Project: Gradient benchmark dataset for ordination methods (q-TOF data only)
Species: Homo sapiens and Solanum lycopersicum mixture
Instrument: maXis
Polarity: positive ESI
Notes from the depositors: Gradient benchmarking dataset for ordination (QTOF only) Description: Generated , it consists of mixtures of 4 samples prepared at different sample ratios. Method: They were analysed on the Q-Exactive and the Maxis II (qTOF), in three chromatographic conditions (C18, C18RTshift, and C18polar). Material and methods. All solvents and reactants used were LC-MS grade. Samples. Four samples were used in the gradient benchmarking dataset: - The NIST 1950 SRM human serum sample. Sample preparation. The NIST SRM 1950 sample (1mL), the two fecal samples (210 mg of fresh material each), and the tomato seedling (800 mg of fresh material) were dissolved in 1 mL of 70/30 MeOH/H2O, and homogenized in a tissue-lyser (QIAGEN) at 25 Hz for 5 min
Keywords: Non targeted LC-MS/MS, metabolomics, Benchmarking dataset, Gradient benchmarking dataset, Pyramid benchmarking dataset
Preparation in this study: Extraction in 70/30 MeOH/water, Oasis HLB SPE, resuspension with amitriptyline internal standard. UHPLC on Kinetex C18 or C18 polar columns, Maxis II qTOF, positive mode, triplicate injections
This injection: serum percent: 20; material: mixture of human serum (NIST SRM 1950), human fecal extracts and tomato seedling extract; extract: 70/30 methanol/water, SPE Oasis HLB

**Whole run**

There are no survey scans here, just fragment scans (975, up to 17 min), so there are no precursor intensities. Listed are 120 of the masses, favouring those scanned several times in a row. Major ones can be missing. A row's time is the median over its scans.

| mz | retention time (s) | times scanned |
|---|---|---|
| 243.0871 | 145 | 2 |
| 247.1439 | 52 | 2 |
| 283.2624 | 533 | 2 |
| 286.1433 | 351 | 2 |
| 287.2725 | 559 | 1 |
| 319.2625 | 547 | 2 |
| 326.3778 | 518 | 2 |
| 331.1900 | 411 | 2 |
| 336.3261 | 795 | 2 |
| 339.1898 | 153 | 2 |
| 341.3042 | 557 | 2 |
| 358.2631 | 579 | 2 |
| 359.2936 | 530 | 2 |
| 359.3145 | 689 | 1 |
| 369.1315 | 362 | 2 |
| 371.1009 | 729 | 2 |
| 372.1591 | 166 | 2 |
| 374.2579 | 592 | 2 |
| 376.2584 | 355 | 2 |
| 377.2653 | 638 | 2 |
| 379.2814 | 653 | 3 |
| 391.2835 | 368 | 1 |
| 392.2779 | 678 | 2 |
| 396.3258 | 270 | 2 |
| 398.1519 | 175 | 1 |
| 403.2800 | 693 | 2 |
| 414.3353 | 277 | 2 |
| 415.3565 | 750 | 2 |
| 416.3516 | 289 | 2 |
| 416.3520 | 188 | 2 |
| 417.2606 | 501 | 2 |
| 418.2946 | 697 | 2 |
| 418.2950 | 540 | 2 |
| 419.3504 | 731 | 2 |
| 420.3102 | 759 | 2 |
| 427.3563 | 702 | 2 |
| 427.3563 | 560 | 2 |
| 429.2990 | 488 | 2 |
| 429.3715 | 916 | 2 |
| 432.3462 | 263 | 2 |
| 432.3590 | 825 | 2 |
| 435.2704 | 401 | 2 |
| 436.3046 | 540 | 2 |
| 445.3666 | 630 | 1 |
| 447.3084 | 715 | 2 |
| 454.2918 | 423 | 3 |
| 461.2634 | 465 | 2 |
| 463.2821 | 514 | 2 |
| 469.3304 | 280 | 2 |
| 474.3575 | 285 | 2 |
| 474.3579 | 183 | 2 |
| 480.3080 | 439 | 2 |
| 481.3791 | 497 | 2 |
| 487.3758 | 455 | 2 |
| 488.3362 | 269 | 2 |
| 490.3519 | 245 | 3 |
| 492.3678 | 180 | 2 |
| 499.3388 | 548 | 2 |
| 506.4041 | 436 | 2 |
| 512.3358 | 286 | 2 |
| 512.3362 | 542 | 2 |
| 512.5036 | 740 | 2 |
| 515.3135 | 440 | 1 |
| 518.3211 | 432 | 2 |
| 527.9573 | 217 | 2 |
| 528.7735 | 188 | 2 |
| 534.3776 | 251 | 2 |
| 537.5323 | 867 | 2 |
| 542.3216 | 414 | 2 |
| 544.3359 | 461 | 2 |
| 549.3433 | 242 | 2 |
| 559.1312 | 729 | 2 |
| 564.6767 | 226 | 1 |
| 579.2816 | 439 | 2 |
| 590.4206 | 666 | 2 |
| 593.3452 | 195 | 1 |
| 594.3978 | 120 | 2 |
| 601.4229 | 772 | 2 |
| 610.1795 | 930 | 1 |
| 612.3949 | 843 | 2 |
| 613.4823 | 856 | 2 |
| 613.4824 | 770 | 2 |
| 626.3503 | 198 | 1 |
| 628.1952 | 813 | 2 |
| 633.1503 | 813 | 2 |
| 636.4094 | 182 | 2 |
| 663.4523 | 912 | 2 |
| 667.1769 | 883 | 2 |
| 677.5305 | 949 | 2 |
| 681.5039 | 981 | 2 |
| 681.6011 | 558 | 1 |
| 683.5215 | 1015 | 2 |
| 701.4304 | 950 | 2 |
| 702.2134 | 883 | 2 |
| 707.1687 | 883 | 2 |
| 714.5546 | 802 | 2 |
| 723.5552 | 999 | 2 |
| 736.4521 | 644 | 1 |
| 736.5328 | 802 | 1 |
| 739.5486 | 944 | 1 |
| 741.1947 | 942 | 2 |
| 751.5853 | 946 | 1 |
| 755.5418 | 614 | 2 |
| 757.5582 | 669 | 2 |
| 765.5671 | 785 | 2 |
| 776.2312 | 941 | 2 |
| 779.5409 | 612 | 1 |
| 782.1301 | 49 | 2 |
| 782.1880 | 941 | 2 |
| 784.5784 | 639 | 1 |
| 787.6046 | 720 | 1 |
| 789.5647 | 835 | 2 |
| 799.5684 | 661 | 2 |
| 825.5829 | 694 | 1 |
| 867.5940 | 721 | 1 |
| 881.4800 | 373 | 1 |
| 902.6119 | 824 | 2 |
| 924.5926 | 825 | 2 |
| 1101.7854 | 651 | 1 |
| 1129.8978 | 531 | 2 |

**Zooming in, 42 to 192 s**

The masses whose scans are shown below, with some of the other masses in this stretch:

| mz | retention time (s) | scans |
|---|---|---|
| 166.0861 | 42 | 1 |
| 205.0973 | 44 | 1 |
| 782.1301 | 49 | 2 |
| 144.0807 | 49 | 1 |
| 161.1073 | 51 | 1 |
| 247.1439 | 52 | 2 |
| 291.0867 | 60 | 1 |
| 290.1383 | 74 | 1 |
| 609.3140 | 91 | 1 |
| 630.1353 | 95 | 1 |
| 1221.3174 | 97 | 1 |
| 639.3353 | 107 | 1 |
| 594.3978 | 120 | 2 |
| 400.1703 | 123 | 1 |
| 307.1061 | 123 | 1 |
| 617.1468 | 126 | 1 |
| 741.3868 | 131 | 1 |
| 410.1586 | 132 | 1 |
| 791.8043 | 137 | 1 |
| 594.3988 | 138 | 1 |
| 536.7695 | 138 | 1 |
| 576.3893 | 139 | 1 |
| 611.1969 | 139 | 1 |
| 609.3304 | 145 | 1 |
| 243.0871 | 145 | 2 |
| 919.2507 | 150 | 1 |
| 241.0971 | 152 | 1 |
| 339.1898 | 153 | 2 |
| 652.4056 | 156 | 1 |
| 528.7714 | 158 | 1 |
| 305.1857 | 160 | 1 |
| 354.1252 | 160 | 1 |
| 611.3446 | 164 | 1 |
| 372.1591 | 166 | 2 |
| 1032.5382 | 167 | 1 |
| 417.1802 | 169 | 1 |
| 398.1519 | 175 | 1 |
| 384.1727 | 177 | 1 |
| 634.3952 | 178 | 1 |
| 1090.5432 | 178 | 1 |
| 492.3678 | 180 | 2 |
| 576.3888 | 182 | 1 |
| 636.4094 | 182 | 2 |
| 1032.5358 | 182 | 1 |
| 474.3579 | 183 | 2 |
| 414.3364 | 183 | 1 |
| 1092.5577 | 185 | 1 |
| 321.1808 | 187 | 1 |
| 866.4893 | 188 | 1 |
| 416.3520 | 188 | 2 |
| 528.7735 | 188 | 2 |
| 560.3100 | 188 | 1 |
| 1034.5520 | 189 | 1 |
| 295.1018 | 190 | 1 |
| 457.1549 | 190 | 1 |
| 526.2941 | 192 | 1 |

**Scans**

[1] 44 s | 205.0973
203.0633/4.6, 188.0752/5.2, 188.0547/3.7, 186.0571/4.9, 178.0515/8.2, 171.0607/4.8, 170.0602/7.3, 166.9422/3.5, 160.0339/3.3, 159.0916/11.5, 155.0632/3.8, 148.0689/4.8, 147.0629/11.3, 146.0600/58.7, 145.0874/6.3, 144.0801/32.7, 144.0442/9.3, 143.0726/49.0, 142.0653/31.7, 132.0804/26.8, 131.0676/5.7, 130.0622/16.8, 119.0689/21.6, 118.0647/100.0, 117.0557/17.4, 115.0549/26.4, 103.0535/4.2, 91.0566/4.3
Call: [M+H]+ of C11H12N2O2. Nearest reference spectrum Tryptophan, NC(Cc1c[nH]c2ccccc12)C(=O)O; the fit is partial, so an isomer is as likely. Belongs to Organoheterocyclic compounds > Indoles and derivatives.
Peak formulas, by exact mass: m/z 115.0549 C9H7+ (loss of C2H6N2O2) | m/z 118.0647 C8H8N+ (loss of C3H5NO2) | m/z 132.0804 C9H10N+ (loss of C2H3NO2) | m/z 142.0653 C10H8N+ (loss of CH5NO2) | m/z 143.0726 C10H9N+• | m/z 144.0801 C10H10N+ (loss of CH3NO2) | m/z 146.0600 C9H8NO+ (loss of C2H5NO) | m/z 159.0916 C10H11N2+ (loss of CH2O2) | m/z 170.0602 C11H8NO+ (loss of H2O + NH3)

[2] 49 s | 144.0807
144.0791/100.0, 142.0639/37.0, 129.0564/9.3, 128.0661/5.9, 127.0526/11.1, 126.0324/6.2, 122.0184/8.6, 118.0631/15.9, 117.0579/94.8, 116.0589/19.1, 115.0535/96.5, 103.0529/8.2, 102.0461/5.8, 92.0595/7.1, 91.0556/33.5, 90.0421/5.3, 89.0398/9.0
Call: The ion is C10H10N+. Estimated probability 1.00. Class: Indoles and derivatives.
Peak formulas, by exact mass: m/z 115.0535 C9H7+ (loss of CH3N) | m/z 117.0579 C8H7N+• | m/z 144.0791 C10H10N+ (precursor)

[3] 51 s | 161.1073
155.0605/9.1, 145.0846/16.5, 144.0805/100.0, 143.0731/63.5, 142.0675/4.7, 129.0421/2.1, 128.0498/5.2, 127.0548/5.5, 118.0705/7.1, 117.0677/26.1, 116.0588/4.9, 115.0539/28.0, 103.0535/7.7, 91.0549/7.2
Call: Likely Tryptamine, NCCc1c[nH]c2ccccc12 (C10H12N2, [M+H]+). Estimated probability 0.83. Class: Indoles and derivatives.
Peak formulas, by exact mass: m/z 91.0549 C7H7+ (loss of C3H6N2) | m/z 103.0535 C8H7+ (loss of C2H6N2) | m/z 115.0539 C9H7+ (loss of CH6N2) | m/z 143.0731 C10H9N+• | m/z 144.0805 C10H10N+ (loss of NH3)
Structure candidates for C10H12N2 [M+H]+, most likely first: Tryptamine, NCCc1c[nH]c2ccccc12: 0.83 | not listed: 0.17

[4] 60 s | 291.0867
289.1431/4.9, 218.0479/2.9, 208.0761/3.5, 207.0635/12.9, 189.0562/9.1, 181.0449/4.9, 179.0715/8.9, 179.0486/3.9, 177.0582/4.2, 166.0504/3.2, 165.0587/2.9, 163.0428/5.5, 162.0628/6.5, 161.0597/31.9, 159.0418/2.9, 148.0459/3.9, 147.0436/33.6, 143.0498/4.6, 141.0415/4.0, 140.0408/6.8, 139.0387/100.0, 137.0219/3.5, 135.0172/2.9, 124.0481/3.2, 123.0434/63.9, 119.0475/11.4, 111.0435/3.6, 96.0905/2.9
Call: C15H14O6, seen as [M+H]+. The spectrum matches epicatechin, Oc1cc(O)c2c(c1)OC(c1ccc(O)c(O)c1)C(O)C2 (MSI level 2). Alternative with the same formula: 3`,4,4`,5,7-Pentahydroxyflavan (Oc1cc(O)c2c(c1)OC(c1ccc(O)c(O)c1)CC2O). Belongs to Flavonoids.
Peak formulas, by exact mass: m/z 111.0435 C6H7O2+ (loss of C9H8O4) | m/z 123.0434 C7H7O2+ (loss of C8H8O4) | m/z 139.0387 C7H7O3+ (loss of C8H8O3) | m/z 147.0436 C9H7O2+ (loss of C6H8O4) | m/z 161.0597 C10H9O2+ (loss of C5H6O4) | m/z 207.0635 C11H11O4+ (loss of C4H4O2)

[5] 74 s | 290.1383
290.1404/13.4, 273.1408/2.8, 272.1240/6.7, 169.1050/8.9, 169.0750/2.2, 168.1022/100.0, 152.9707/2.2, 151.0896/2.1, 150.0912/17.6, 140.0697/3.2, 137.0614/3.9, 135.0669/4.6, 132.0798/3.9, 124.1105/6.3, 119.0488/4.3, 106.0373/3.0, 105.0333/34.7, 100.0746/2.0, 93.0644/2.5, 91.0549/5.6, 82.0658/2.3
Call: Level 2: Benzoylecgonine | C16H19NO4 | [M+H]+ | c1ccc(C(=O)OC2CC3CCC(C2C(=O)O)N3C)cc1. Belongs to Benzenoids / Benzene and substituted derivatives.
Peak formulas, by exact mass: m/z 82.0658 C5H8N+ | m/z 91.0549 C7H7+ (loss of C9H13NO4) | m/z 100.0746 C5H10NO+ (loss of C11H10O3) | m/z 105.0333 C7H5O+ benzoyl | m/z 119.0488 C8H7O+ (loss of C8H13NO3) | m/z 150.0912 C9H12NO+ (loss of C7H8O3) | m/z 168.1022 C9H14NO2+ (piece *C1CC2CCC(C1C(=O)O)N2C) | m/z 290.1404 C16H20NO4+ (precursor)

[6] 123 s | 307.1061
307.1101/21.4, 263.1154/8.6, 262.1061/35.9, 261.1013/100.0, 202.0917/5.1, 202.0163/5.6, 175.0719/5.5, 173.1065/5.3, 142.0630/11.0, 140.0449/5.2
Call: C18H15N2O3+; most likely C18H14N2O3 as [M+H]+. No structure assigned. Estimated probability 0.91.
Peak formulas, by exact mass: m/z 261.1013 C17H13N2O+ (loss of CH2O2) | m/z 307.1101 C18H15N2O3+ (precursor)

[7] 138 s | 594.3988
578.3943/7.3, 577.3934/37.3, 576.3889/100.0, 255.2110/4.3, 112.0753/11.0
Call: C33H56NO8+; most likely C33H55NO8 as [M+H]+. No structure assigned. Estimated probability 0.91. Class: Steroids and steroid derivatives.
Peak formulas, by exact mass: m/z 112.0753 C6H10NO+ | m/z 255.2110 C19H27+ | m/z 576.3889 C33H54NO7+ (loss of H2O)
Structure candidates for C33H55NO8 [M+H]+, most likely first: CC1CNC2(OC3CC4C5CCC6CC(OC7OC(CO)C(O)C(O)C7O)CCC6(C)C5CCC4(C)C3C2C)C(O)C1 (in silico): 0.18 | not listed: 0.82

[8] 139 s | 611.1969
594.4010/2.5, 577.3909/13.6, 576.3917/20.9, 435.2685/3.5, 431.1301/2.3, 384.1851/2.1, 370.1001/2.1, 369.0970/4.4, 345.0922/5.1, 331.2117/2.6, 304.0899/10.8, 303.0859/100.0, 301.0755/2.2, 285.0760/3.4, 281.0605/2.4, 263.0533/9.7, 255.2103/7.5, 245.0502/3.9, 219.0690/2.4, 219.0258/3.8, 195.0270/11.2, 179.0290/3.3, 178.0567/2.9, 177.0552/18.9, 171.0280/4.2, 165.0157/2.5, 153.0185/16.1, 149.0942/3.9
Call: [M+H]+ of C28H34O15. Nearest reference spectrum Neohesperidin, COc1ccc(C2CC(=O)c3c(O)cc(OC4OC(CO)C(O)C(O)C4OC4OC(C)C(O)C(O)C4O)cc3O2)cc1O; the fit is partial, so an isomer is as likely. Ambiguous: Hesperidin (COc1ccc(C2CC(=O)c3c(O)cc(OC4OC(COC5OC(C)C(O)C(O)C5O)C(O)C(O)C4O)cc3O2)cc1O) fits too. Belongs to Phenylpropanoids and polyketides / Flavonoids.
Peak formulas, by exact mass: m/z 153.0185 C7H5O4+ | m/z 171.0280 C7H7O5+ | m/z 177.0552 C10H9O3+ | m/z 263.0533 C13H11O6+ | m/z 285.0760 C16H13O5+ | m/z 301.0755 C9H17O11+ | m/z 303.0859 C16H15O6+ | m/z 369.0970 C20H17O7+

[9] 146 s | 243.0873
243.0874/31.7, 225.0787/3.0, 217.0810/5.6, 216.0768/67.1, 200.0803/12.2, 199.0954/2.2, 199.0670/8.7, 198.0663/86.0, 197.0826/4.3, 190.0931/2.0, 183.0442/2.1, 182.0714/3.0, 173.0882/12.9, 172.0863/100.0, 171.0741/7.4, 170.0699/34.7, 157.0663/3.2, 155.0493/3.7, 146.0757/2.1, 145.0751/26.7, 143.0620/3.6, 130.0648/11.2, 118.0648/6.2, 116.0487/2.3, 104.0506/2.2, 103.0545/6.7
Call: Level 2: lumichrome | C12H10N4O2 | [M+H]+ | Cc1cc2nc3[nH]c(=O)[nH]c(=O)c3nc2cc1C. Belongs to Organoheterocyclic compounds > Pteridines and derivatives.
Peak formulas, by exact mass: m/z 103.0545 C8H7+ (loss of C4H4N4O2) | m/z 118.0648 C8H8N+ (loss of C4H3N3O2) | m/z 130.0648 C9H8N+ (loss of C3H3N3O2) | m/z 145.0751 C9H9N2+ (loss of C3H2N2O2) | m/z 170.0699 C10H8N3+ (loss of C2H3NO2) | m/z 172.0863 C10H10N3+ (loss of C2HNO2) | m/z 182.0714 C11H8N3+ (loss of CH3NO2) | m/z 197.0826 C11H9N4+ (loss of CH2O2) | m/z 198.0663 C11H8N3O+ (loss of CH3NO) | m/z 200.0803 C11H10N3O+ (loss of HNCO) | m/z 216.0768 C11H10N3O2+ (loss of HCN) | m/z 243.0874 C12H11N4O2+ (precursor)

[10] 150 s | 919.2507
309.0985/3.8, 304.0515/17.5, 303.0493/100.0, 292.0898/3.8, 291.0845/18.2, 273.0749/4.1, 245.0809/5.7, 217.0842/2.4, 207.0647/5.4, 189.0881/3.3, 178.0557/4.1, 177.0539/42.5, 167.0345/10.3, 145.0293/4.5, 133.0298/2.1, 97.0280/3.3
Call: The ion is C42H47O23+. Estimated probability 1.00. Class: Flavonoids.
Peak formulas, by exact mass: m/z 177.0539 C10H9O3+ | m/z 207.0647 C11H11O4+ | m/z 245.0809 C14H13O4+ | m/z 273.0749 C15H13O5+ | m/z 291.0845 C15H15O6+ | m/z 303.0493 C15H11O7+

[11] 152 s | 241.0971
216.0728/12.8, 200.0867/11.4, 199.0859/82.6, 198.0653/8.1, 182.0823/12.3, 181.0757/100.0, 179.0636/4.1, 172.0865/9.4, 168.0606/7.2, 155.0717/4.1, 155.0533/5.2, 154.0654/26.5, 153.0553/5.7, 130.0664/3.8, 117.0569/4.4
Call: C14H13N2O2+; most likely C14H12N2O2 as [M+H]+. No structure assigned. Estimated probability 0.98.
Peak formulas, by exact mass: m/z 154.0654 C11H8N+ (loss of C3H5NO2) | m/z 181.0757 C12H9N2+ (loss of C2H4O2) | m/z 182.0823 C12H10N2+• | m/z 199.0859 C12H11N2O+ (loss of C2H2O)

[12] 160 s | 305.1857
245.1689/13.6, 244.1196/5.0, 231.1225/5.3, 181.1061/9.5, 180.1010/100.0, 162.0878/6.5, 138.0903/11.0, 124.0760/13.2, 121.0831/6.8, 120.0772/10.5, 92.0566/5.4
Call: The ion is C17H25N2O3+. Estimated probability 0.98.
Peak formulas, by exact mass: m/z 124.0760 C7H10NO+ (loss of C10H15NO2) | m/z 138.0903 C8H12NO+ (loss of C9H13NO2) | m/z 180.1010 C10H14NO2+ (loss of C7H11NO)

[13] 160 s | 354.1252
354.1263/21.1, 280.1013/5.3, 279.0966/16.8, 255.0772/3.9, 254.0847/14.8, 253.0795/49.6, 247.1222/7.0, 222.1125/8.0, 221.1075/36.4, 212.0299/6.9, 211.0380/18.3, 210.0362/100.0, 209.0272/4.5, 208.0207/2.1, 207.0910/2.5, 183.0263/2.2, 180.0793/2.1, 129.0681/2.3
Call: C19H20N3O2S+; most likely C19H19N3O2S as [M+H]+. No structure assigned. Estimated probability 1.00. Class: Benzothiazepines.
Peak formulas, by exact mass: m/z 210.0362 C13H8NS+ (loss of C6H12N2O2) | m/z 221.1075 C15H13N2+ (loss of C4H7NO2S) | m/z 247.1222 C17H15N2+ (loss of C2H5NO2S) | m/z 253.0795 C15H13N2S+ (loss of C4H7NO2) | m/z 354.1263 C19H20N3O2S+ (precursor)
Structure candidates for C19H19N3O2S [M+H]+, most likely first: O=C(O)CN1CCN(C2=Nc3ccccc3Sc3ccccc32)CC1 (in silico): 0.21 | not listed: 0.79

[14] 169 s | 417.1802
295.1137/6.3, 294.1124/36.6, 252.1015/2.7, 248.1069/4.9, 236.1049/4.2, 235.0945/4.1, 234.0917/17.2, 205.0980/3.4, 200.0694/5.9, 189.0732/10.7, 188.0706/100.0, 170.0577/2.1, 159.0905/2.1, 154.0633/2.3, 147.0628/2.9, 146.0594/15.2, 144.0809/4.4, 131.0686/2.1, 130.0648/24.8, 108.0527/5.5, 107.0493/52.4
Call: C25H25N2O4+; most likely C25H24N2O4 as [M+H]+. No structure assigned. Estimated probability 0.99.
Peak formulas, by exact mass: m/z 107.0493 C7H7O+ | m/z 130.0648 C9H8N+ | m/z 144.0809 C10H10N+ | m/z 146.0594 C9H8NO+ | m/z 188.0706 C11H10NO2+ | m/z 200.0694 C12H10NO2+ | m/z 234.0917 C16H12NO+ (loss of C9H13NO3) | m/z 248.1069 C17H14NO+ (loss of C8H11NO3) | m/z 294.1124 C18H16NO3+ (loss of C7H9NO)

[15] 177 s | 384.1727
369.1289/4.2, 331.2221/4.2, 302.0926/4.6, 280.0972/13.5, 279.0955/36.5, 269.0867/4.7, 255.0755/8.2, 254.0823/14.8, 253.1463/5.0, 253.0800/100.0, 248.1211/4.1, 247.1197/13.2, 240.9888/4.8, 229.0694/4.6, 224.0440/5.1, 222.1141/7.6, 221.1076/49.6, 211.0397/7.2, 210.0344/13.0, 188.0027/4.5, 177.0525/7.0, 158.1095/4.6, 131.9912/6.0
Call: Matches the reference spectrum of Quetiapine. Formula C21H25N3O2S, ion [M+H]+, structure OCCOCCN1CCN(C2=Nc3ccccc3Sc3ccccc32)CC1. (Organoheterocyclic compounds > Benzothiazepines).
Peak formulas, by exact mass: m/z 221.1076 C15H13N2+ (loss of C6H13NO2S) | m/z 253.0800 C15H13N2S+ (loss of C6H13NO2) | m/z 279.0955 C17H15N2S+ (loss of C4H11NO2)

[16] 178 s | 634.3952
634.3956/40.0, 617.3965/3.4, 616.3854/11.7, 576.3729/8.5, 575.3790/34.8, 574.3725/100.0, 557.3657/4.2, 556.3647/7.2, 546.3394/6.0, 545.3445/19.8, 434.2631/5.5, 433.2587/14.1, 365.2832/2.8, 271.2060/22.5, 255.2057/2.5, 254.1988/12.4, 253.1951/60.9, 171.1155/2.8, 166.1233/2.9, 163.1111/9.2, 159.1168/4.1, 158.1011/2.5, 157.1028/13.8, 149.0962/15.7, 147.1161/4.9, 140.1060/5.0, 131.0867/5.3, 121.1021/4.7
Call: C35H56NO9+; most likely C35H55NO9 as [M+H]+. No structure assigned. Estimated probability 0.97. Class: Steroids and steroid derivatives.
Peak formulas, by exact mass: m/z 140.1060 C8H14NO+ | m/z 147.1161 C11H15+ | m/z 149.0962 C10H13O+ | m/z 159.1168 C12H15+ | m/z 163.1111 C11H15O+ | m/z 253.1951 C19H25+ | m/z 271.2060 C19H27O+ | m/z 433.2587 C25H37O6+ | m/z 545.3445 C32H49O7+ (loss of C3H7NO2) | m/z 546.3394 C31H48NO7+ (loss of C4H8O2) | m/z 556.3647 C33H50NO6+ (loss of C2H6O3) | m/z 557.3657 C30H53O9+ (loss of C5H3N) | m/z 574.3725 C33H52NO7+ (loss of C2H4O2) | m/z 575.3790 C33H53NO7+• | m/z 616.3854 C35H54NO8+ (loss of H2O) | m/z 634.3956 C35H56NO9+ (precursor)
Structure candidates for C35H55NO9 [M+H]+, most likely first: CC(=O)OC1CC(C)CNC12OC1CC3C4CC=C5CC(OC6OC(CO)C(O)C(O)C6O)CCC5(C)C4CCC3(C)C1C2C (in silico): 0.19 | not listed: 0.81

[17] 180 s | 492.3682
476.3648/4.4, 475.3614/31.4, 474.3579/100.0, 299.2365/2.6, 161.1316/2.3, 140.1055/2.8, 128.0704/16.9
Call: C29H50NO5+; most likely C29H49NO5 as [M+H]+. No structure assigned. Estimated probability 0.91. Class: Steroids and steroid derivatives.
Peak formulas, by exact mass: m/z 128.0704 C6H10NO2+ | m/z 474.3579 C29H48NO4+ (loss of H2O)

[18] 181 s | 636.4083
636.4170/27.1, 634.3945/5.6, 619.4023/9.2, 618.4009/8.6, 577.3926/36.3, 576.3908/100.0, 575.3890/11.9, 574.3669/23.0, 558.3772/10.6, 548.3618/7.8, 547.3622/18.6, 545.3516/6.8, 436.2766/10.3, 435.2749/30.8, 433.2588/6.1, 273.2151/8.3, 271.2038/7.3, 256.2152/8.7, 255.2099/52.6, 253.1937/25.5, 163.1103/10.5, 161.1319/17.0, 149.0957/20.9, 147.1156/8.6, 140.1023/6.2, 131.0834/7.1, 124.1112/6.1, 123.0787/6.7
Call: C35H58NO9+; most likely C35H57NO9 as [M+H]+. No structure assigned. Estimated probability 0.91. Class: Steroids and steroid derivatives.
Peak formulas, by exact mass: m/z 124.1112 C8H14N+ | m/z 147.1156 C11H15+ | m/z 149.0957 C10H13O+ | m/z 161.1319 C12H17+ | m/z 253.1937 C19H25+ | m/z 255.2099 C19H27+ | m/z 271.2038 C19H27O+ | m/z 433.2588 C25H37O6+ | m/z 435.2749 C25H39O6+ | m/z 547.3622 C32H51O7+ (loss of C3H7NO2) | m/z 558.3772 C33H52NO6+ (loss of C2H6O3) | m/z 576.3908 C33H54NO7+ (loss of C2H4O2) | m/z 618.4009 C35H56NO8+ (loss of H2O)
Structure candidates for C35H57NO9 [M+H]+, most likely first: CC(=O)OC1CC(C)CNC12OC1CC3C4CCC5CC(OC6OC(CO)C(O)C(O)C6O)CCC5(C)C4CCC3(C)C1C2C (in silico): 0.19 | not listed: 0.81

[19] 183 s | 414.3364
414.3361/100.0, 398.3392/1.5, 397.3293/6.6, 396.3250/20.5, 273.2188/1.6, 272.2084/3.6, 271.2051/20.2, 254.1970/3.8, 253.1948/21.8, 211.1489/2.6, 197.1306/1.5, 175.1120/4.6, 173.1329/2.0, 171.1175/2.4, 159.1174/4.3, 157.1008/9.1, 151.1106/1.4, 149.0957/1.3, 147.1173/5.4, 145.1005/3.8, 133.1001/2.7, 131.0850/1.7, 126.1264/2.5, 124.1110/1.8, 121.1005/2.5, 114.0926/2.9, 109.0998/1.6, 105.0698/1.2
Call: Level 3: C27H43NO2 | [M+H]+ | Solasodine or isomer | CC1CCC2(NC1)OC1CC3C4CC=C5CC(O)CCC5(C)C4CCC3(C)C1C2C. Compound class: Steroids and steroid derivatives.
Peak formulas, by exact mass: m/z 121.1005 C9H13+ | m/z 124.1110 C8H14N+ | m/z 126.1264 C8H16N+ | m/z 131.0850 C10H11+ | m/z 133.1001 C10H13+ | m/z 145.1005 C11H13+ | m/z 147.1173 C11H15+ | m/z 151.1106 C10H15O+ | m/z 157.1008 C12H13+ | m/z 173.1329 C13H17+ | m/z 175.1120 C12H15O+ | m/z 211.1489 C16H19+ | m/z 253.1948 C19H25+ (loss of C8H19NO2) | m/z 271.2051 C19H27O+ (loss of C8H17NO) | m/z 396.3250 C27H42NO+ (loss of H2O) | m/z 414.3361 C27H44NO2+ (precursor)

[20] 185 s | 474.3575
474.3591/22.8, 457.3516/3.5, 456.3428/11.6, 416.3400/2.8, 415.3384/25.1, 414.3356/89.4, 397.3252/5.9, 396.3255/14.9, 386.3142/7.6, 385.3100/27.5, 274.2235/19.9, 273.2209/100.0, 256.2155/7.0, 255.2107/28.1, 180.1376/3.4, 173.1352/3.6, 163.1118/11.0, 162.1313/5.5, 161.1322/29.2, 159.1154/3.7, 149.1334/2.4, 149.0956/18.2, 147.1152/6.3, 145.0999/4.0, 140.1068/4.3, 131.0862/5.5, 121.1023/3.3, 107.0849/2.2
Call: The ion is C29H48NO4+. Estimated probability 0.99. Class: Steroids and steroid derivatives.
Peak formulas, by exact mass: m/z 131.0862 C10H11+ | m/z 140.1068 C8H14NO+ | m/z 145.0999 C11H13+ | m/z 149.0956 C10H13O+ | m/z 161.1322 C12H17+ | m/z 163.1118 C11H15O+ | m/z 255.2107 C19H27+ | m/z 273.2209 C19H29O+ | m/z 385.3100 C26H41O2+ (loss of C3H7NO2) | m/z 396.3255 C27H42NO+ (loss of C2H6O3) | m/z 414.3356 C27H44NO2+ (loss of C2H4O2) | m/z 474.3591 C29H48NO4+ (precursor)

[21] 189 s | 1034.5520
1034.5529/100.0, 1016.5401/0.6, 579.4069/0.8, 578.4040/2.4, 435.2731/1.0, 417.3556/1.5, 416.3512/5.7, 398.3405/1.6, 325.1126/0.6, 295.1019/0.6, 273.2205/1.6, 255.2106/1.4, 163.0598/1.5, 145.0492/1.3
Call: Level 3: C50H83NO21 | [M+H]+ | Tomatine or isomer | CC1CCC2(NC1)OC1CC3C4CCC5CC(OC6OC(CO)C(OC7OC(CO)C(O)C(OC8OCC(O)C(O)C8O)C7OC7OC(CO)C(O)C(O)C7O)C(O)C6O)CCC5(C)C4CCC3(C)C1C2C. Belongs to Steroids and steroid derivatives.
Peak formulas, by exact mass: m/z 145.0492 C6H9O4+ | m/z 163.0598 C6H11O5+ | m/z 255.2106 C19H27+ | m/z 273.2205 C19H29O+ | m/z 295.1019 C11H19O9+ | m/z 325.1126 C12H21O10+ | m/z 398.3405 C27H44NO+ | m/z 416.3512 C27H46NO2+ | m/z 435.2731 C25H39O6+ | m/z 578.4040 C33H56NO7+ | m/z 1034.5529 C50H84NO21+ (precursor)

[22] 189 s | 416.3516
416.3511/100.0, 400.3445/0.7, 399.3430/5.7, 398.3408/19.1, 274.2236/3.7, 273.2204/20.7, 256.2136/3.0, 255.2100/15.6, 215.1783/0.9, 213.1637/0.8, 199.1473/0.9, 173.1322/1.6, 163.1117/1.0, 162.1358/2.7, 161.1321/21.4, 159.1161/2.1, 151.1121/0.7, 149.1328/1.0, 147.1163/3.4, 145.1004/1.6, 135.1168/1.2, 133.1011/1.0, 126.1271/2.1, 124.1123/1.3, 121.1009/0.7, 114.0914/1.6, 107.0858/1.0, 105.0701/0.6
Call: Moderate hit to Tomatidine, CC1CCC2(NC1)OC1CC3C4CCC5CC(O)CCC5(C)C4CCC3(C)C1C2C; C27H45NO2 as [M+H]+. The formula is firmer than the structure. (Steroids and steroid derivatives).
Peak formulas, by exact mass: m/z 107.0858 C8H11+ | m/z 114.0914 C6H12NO+ | m/z 124.1123 C8H14N+ | m/z 126.1271 C8H16N+ | m/z 135.1168 C10H15+ | m/z 145.1004 C11H13+ | m/z 147.1163 C11H15+ | m/z 159.1161 C12H15+ | m/z 161.1321 C12H17+ | m/z 255.2100 C19H27+ (loss of C8H19NO2) | m/z 273.2204 C19H29O+ (loss of C8H17NO) | m/z 398.3408 C27H44NO+ (loss of H2O) | m/z 416.3511 C27H46NO2+ (precursor)

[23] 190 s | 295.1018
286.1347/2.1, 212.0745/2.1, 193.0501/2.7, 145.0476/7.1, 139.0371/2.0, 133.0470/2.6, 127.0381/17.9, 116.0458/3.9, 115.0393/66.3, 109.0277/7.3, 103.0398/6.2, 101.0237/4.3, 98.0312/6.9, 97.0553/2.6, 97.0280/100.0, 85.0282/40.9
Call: The ion is C11H19O9+. Estimated probability 1.00.
Peak formulas, by exact mass: m/z 85.0282 C4H5O2+ | m/z 97.0280 C5H5O2+ (loss of C6H14O7) | m/z 101.0237 C4H5O3+ (loss of C7H14O6) | m/z 109.0277 C6H5O2+ | m/z 115.0393 C5H7O3+ (loss of C6H12O6) | m/z 127.0381 C6H7O3+ (loss of C5H12O6)
Structure candidates for C11H20O10 [M+H-H2O]+, most likely first: Vicianose, OC1COC(OCC2OC(O)C(O)C(O)C2O)C(O)C1O: 0.15 | O=CC(O)C(O)C(O)COC1OC(CO)C(O)C(O)C1O: 0.03 | not listed: 0.82

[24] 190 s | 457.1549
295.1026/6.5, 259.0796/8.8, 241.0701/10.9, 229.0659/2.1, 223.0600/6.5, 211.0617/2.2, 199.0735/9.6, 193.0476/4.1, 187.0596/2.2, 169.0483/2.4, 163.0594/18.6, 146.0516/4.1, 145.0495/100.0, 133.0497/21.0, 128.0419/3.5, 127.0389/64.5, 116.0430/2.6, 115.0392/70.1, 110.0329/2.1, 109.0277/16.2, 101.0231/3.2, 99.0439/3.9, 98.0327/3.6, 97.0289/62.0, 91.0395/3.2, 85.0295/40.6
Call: The ion is C17H29O14+. Estimated probability 0.97. Class: Organooxygen compounds.
Peak formulas, by exact mass: m/z 97.0289 C5H5O2+ | m/z 109.0277 C6H5O2+ | m/z 115.0392 C5H7O3+ | m/z 127.0389 C6H7O3+ | m/z 133.0497 C5H9O4+ | m/z 145.0495 C6H9O4+ | m/z 163.0594 C6H11O5+ | m/z 223.0600 C11H11O5+ | m/z 241.0701 C11H13O6+ | m/z 259.0796 C11H15O7+ (loss of C6H14O7) | m/z 295.1026 C11H19O9+ (loss of C6H10O5)

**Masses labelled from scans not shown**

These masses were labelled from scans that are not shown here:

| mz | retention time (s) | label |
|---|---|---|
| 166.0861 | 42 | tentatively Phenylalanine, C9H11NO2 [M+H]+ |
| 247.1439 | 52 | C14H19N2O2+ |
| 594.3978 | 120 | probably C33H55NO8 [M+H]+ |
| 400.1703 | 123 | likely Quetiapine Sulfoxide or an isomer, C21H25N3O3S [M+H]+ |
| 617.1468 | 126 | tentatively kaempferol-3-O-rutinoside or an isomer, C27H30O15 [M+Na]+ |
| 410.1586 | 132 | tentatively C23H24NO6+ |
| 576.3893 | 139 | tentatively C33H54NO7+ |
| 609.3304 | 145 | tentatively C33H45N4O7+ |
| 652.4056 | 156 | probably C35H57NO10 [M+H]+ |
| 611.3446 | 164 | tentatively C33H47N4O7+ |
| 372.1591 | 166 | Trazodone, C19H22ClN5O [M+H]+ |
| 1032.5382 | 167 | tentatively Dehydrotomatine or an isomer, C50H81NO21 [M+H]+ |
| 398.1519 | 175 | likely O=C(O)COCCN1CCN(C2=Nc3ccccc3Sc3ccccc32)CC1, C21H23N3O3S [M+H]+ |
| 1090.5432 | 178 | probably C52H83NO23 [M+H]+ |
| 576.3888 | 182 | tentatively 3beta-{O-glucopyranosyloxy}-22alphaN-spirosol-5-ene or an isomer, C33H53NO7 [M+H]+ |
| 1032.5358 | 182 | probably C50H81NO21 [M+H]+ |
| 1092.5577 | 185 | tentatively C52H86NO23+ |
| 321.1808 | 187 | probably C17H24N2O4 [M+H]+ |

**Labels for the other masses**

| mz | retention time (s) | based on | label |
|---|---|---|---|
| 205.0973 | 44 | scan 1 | tentatively Tryptophan or an isomer, C11H12N2O2 [M+H]+ |
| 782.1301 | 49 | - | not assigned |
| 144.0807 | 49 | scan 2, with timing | probably [M+H-NH3]+ of the molecule that gives 161.1073 (likely Tryptamine) |
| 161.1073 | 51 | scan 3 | likely Tryptamine, C10H12N2 [M+H]+ |
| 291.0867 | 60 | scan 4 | putatively epicatechin or an isomer, C15H14O6 [M+H]+ |
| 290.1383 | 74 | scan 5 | putatively Benzoylecgonine, C16H19NO4 [M+H]+ |
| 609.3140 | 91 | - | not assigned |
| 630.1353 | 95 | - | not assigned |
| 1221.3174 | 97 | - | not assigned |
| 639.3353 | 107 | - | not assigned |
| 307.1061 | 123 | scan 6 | probably C18H14N2O3 [M+H]+ |
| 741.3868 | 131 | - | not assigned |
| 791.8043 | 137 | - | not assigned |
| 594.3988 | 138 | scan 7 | probably C33H55NO8 [M+H]+ |
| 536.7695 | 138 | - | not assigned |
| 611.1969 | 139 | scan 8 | tentatively Neohesperidin or an isomer, C28H34O15 [M+H]+ |
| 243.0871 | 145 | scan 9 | putatively lumichrome, C12H10N4O2 [M+H]+ |
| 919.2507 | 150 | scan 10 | C42H47O23+ |
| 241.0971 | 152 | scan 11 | probably C14H12N2O2 [M+H]+ |
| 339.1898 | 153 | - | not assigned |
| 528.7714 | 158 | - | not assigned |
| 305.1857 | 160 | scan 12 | C17H25N2O3+ |
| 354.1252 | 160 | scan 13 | probably C19H19N3O2S [M+H]+ |
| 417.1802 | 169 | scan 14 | probably C25H24N2O4 [M+H]+ |
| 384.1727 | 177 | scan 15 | putatively Quetiapine, C21H25N3O2S [M+H]+ |
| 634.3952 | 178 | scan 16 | probably C35H55NO9 [M+H]+ |
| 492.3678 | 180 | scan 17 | probably C29H49NO5 [M+H]+ |
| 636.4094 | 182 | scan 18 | probably C35H57NO9 [M+H]+ |
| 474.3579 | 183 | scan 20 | C29H48NO4+ |
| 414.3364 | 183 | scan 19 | tentatively Solasodine or an isomer, C27H43NO2 [M+H]+ |
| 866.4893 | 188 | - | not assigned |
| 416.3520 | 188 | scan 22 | tentatively Tomatidine or an isomer, C27H45NO2 [M+H]+ |
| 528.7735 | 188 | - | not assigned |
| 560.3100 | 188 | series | likely a PEG-type polymer or detergent, in a series 44.026 Da apart in neutral mass |
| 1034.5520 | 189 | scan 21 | tentatively Tomatine or an isomer, C50H83NO21 [M+H]+ |
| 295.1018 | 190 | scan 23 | C11H19O9+ |
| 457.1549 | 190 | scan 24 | C17H29O14+ |
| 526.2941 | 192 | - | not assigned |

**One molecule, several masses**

- At 51 s, 2 masses probably come from one molecule, likely Tryptamine (C10H12N2): 161.1073 [M+H]+ and 144.0807 [M+H-NH3]+.